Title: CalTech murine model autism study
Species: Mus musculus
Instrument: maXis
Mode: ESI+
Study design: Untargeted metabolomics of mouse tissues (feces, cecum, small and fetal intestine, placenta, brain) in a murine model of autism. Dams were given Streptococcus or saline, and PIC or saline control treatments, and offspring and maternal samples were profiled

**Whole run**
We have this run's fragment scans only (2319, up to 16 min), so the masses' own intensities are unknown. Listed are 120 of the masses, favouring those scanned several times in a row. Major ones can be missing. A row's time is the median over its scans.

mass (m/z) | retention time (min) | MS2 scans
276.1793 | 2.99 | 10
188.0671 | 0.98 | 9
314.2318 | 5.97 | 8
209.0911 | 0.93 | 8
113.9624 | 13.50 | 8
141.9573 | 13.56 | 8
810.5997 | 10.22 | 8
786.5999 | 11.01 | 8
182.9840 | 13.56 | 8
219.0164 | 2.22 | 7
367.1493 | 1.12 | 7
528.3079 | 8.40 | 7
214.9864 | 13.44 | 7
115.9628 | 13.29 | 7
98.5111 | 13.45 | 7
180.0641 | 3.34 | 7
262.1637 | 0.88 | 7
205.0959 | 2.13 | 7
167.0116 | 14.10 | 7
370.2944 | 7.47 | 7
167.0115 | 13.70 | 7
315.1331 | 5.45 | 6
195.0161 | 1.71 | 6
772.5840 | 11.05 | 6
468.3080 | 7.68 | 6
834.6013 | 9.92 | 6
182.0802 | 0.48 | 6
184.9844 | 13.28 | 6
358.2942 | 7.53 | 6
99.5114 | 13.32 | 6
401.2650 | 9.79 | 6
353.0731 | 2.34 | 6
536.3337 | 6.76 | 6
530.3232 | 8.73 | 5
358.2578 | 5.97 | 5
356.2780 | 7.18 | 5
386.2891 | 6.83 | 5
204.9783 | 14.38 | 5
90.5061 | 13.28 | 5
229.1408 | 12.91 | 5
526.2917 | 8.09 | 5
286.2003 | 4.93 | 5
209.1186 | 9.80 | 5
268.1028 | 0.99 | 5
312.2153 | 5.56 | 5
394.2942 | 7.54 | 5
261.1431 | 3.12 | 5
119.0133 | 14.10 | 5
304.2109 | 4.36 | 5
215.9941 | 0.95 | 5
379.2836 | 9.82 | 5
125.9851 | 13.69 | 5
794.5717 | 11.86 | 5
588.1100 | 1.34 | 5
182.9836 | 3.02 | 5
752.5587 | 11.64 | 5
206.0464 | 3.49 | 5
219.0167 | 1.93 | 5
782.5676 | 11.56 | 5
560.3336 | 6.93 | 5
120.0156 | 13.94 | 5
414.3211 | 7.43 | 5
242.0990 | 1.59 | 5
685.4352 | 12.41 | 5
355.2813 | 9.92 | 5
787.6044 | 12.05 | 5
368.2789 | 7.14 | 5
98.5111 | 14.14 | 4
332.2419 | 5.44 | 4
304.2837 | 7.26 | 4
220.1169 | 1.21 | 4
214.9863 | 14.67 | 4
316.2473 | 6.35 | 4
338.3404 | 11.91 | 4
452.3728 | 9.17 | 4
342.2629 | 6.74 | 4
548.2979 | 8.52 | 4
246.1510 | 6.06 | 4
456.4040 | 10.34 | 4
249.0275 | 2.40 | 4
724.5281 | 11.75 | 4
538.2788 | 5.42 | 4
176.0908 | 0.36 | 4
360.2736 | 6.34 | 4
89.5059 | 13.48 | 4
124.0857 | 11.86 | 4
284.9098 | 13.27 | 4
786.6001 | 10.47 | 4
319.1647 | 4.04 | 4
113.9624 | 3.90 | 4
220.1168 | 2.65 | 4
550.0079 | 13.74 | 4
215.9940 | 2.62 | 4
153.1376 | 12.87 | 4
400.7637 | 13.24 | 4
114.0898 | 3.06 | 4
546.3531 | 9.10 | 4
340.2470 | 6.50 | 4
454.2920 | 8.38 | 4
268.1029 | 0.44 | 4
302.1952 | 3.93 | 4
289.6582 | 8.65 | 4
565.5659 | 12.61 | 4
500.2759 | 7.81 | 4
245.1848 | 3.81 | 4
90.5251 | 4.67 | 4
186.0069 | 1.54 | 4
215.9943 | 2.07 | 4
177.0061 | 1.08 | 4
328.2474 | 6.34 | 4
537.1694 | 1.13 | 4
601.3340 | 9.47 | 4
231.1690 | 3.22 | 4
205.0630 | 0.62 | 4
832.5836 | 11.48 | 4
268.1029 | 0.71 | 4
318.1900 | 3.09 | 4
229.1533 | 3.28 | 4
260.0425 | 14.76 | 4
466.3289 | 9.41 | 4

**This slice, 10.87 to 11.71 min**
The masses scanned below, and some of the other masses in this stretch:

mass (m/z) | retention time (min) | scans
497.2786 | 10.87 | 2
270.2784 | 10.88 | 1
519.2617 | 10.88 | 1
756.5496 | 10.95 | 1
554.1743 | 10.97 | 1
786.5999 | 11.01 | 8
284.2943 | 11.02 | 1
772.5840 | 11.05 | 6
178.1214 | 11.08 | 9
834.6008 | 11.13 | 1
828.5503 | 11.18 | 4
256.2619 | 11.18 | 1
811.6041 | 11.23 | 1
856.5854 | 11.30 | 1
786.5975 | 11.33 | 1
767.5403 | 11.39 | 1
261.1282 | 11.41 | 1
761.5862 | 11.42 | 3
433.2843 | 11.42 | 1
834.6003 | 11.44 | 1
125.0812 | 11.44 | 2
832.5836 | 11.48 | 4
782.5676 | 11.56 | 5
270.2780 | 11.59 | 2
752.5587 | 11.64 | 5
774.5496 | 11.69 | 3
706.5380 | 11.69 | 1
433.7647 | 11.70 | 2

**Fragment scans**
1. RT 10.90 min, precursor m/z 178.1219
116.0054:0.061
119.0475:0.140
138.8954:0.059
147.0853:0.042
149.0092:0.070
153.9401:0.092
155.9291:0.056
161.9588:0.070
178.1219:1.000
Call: Ion formula probably C11H16NO+.

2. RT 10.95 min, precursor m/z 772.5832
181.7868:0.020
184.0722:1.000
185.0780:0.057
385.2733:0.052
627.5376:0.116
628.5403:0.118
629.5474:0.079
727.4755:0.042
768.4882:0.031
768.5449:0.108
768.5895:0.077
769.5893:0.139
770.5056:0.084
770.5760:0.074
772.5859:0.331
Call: Ion formula probably C43H83NO8P+. (p = 0.87). Likely class: Glycerophospholipids. This scan alone may not settle the call.
Annotated peaks:
  m/z 184.0722 C5H15NO4P+
  m/z 628.5403 C37H75NO4P+
  m/z 629.5474 C41H73O4+
  m/z 772.5859 C43H83NO8P+ (precursor)

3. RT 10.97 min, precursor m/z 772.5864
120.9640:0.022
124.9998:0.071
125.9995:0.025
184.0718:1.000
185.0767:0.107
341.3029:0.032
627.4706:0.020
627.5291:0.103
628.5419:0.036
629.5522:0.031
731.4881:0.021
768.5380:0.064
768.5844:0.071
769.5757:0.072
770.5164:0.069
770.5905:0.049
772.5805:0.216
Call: Ion formula probably C43H83NO8P+. (p = 0.82). Likely class: Glycerophospholipids.
Annotated peaks:
  m/z 124.9998 C2H6O4P+
  m/z 184.0718 C5H15NO4P+
  m/z 627.5291 C41H71O4+
  m/z 772.5805 C43H83NO8P+ (precursor)

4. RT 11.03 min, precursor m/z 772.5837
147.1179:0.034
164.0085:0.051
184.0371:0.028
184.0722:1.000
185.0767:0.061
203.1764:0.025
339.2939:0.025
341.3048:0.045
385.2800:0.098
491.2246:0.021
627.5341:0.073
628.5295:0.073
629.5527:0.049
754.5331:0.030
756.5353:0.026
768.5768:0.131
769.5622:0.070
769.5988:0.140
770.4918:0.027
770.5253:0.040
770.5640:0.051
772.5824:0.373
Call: Ion formula probably C43H83NO8P+. (p = 0.89). Likely class: Glycerophospholipids.
Annotated peaks:
  m/z 164.0085 C4H7NO4P+
  m/z 184.0722 C5H15NO4P+
  m/z 772.5824 C43H83NO8P+ (precursor)

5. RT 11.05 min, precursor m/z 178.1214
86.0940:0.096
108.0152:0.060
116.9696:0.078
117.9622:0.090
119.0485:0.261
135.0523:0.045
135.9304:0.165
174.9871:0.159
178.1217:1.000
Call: The ion is C11H16NO+. This scan alone may not settle the call.

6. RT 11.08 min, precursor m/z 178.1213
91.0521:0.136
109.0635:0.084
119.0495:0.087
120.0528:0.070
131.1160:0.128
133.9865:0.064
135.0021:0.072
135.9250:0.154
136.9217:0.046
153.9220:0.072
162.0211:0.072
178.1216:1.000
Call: The ion is C11H16NO+. This scan alone may not settle the call.

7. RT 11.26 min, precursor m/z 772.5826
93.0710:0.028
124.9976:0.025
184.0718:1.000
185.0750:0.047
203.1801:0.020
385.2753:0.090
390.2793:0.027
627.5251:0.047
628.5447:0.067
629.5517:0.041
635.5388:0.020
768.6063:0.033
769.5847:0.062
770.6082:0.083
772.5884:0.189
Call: Ion formula probably C43H83NO8P+. (p = 0.86). Likely class: Glycerophospholipids.
Annotated peaks:
  m/z 184.0718 C5H15NO4P+

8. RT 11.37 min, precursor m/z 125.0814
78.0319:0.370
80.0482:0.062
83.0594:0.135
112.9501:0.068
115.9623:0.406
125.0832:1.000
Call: Ion formula probably C5H9N4+. This scan alone may not settle the call.

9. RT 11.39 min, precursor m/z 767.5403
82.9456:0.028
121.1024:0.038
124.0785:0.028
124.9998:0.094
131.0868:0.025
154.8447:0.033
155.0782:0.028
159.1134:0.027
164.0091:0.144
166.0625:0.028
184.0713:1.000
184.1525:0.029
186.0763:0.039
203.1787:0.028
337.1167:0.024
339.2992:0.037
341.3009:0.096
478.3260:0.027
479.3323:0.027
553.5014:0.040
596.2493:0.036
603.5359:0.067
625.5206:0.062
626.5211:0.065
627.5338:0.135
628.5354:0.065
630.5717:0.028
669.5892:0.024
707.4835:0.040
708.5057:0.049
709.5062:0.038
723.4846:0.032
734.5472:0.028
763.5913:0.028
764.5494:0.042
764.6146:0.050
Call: Ion formula probably C43H77NO8P+. (p = 0.87) Likely class: Glycerophospholipids. What was isolated is the M+1 isotope of that ion.

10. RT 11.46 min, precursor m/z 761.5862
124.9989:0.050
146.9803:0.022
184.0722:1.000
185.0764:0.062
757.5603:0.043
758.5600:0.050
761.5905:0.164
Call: Probably PC 34:1, C42H82NO8P, as [M+H]+. What was isolated is the M+1 isotope of that ion. (p = 0.87)

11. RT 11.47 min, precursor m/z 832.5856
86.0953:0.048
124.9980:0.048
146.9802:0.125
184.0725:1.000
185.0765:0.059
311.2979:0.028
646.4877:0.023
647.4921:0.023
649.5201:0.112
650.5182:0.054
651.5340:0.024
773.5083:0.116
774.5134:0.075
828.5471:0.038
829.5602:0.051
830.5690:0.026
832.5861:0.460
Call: Ion formula probably C46H84NNaO8P+. (p = 0.61). Likely class: Glycerophospholipids.
Annotated peaks:
  m/z 86.0953 C5H12N+
  m/z 146.9802 C2H5NaO4P+

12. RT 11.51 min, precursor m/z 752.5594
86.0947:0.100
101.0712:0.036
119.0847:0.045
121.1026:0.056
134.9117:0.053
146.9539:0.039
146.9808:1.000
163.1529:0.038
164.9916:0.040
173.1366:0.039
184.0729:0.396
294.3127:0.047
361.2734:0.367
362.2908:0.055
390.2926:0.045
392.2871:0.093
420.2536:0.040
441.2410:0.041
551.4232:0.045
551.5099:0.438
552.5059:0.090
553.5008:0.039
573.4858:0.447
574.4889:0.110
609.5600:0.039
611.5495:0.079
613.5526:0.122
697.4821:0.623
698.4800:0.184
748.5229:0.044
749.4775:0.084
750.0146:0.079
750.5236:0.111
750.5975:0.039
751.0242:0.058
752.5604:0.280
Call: Ion formula probably C43H79NO7P+. This scan alone may not settle the call.

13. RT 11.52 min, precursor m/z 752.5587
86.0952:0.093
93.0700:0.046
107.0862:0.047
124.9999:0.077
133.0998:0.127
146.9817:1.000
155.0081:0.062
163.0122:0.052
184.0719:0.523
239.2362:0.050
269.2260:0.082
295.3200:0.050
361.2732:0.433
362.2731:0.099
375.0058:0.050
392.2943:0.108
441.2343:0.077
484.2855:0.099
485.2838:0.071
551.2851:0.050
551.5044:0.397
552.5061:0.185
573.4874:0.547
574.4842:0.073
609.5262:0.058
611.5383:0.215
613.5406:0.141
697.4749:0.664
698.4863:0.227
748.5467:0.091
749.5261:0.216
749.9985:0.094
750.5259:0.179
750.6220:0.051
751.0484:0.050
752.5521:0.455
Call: Ion formula probably C43H79NO7P+. (p = 0.52).
Annotated peaks:
  m/z 86.0952 C5H12N+
  m/z 93.0700 C7H9+
  m/z 124.9999 C2H6O4P+
  m/z 133.0998 C10H13+
  m/z 155.0081 C3H8O5P+
  m/z 184.0719 C5H15NO4P+
  m/z 239.2362 C16H31O+
  m/z 441.2343 C23H38O6P+
  m/z 551.5044 C38H65NO+•
  m/z 573.4874 C40H63NO+•
  m/z 611.5383 C41H71O3+
  m/z 752.5521 C43H79NO7P+ (precursor)

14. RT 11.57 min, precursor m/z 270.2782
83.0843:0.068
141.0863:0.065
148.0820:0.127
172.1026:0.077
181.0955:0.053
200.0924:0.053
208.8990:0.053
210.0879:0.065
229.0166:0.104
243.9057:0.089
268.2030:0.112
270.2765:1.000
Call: Ion formula probably C17H36NO+.

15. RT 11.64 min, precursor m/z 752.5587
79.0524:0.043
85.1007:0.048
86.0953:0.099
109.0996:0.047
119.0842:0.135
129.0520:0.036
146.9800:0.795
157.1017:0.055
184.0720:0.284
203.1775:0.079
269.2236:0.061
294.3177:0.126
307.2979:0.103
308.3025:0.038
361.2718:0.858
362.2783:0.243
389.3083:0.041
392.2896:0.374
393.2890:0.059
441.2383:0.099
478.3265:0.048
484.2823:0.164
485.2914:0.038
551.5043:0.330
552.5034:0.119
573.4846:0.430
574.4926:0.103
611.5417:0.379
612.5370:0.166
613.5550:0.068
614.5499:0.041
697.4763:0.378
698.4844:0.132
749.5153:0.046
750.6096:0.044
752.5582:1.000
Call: Ion formula probably C43H79NO7P+. (p = 0.52).
Annotated peaks:
  m/z 85.1007 C6H13+
  m/z 86.0953 C5H12N+
  m/z 109.0996 C8H13+
  m/z 119.0842 C9H11+
  m/z 184.0720 C5H15NO4P+
  m/z 203.1775 C15H23+
  m/z 269.2236 C20H29+
  m/z 307.2979 C21H39O+
  m/z 361.2718 C23H37O3+
  m/z 362.2783 C19H41NO3P+
  m/z 441.2383 C23H38O6P+
  m/z 478.3265 C24H49NO6P+
  m/z 551.5043 C38H65NO+•
  m/z 573.4846 C37H65O4+
  m/z 752.5582 C43H79NO7P+ (precursor)

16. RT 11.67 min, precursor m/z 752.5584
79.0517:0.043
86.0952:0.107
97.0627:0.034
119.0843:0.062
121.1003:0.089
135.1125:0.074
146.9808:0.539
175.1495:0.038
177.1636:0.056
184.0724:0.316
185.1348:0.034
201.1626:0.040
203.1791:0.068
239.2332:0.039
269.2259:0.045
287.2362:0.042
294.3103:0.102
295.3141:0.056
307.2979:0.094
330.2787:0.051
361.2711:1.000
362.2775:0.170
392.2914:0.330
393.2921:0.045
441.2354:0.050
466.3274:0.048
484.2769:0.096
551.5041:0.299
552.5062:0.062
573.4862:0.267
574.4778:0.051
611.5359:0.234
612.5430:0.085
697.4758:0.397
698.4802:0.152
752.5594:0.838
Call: Neutral losses: C2H8NO4P to 611.5359. Small ions: 121.1003 C9H13+, 119.0843 C9H11+, 86.0952 C5H12N+.

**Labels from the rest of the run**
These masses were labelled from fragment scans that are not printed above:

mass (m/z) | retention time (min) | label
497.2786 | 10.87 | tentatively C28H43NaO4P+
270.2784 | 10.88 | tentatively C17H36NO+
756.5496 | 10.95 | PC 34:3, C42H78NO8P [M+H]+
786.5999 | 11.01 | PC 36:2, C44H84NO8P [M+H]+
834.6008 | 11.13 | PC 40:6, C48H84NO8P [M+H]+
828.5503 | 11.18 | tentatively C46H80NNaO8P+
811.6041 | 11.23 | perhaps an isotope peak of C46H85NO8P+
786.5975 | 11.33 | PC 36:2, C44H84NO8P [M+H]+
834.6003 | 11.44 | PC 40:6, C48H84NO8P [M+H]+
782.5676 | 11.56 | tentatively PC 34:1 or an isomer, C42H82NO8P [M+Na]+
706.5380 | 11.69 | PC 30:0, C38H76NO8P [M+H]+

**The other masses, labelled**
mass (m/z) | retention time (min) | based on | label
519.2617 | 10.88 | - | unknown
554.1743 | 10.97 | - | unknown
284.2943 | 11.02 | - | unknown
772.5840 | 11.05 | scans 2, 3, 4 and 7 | tentatively C43H83NO8P+
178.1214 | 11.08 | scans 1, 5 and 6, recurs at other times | tentatively C11H16NO+ (perhaps background, or a peak's tail)
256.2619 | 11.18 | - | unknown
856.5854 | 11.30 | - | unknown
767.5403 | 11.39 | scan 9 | perhaps an isotope peak of C43H77NO8P+
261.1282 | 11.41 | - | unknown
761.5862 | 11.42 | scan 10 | perhaps an isotope peak of C42H83NO8P+
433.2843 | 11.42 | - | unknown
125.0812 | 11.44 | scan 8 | tentatively C5H9N4+
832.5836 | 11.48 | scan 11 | tentatively C46H84NNaO8P+
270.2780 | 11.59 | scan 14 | tentatively C17H36NO+
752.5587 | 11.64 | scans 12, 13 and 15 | tentatively C43H79NO7P+
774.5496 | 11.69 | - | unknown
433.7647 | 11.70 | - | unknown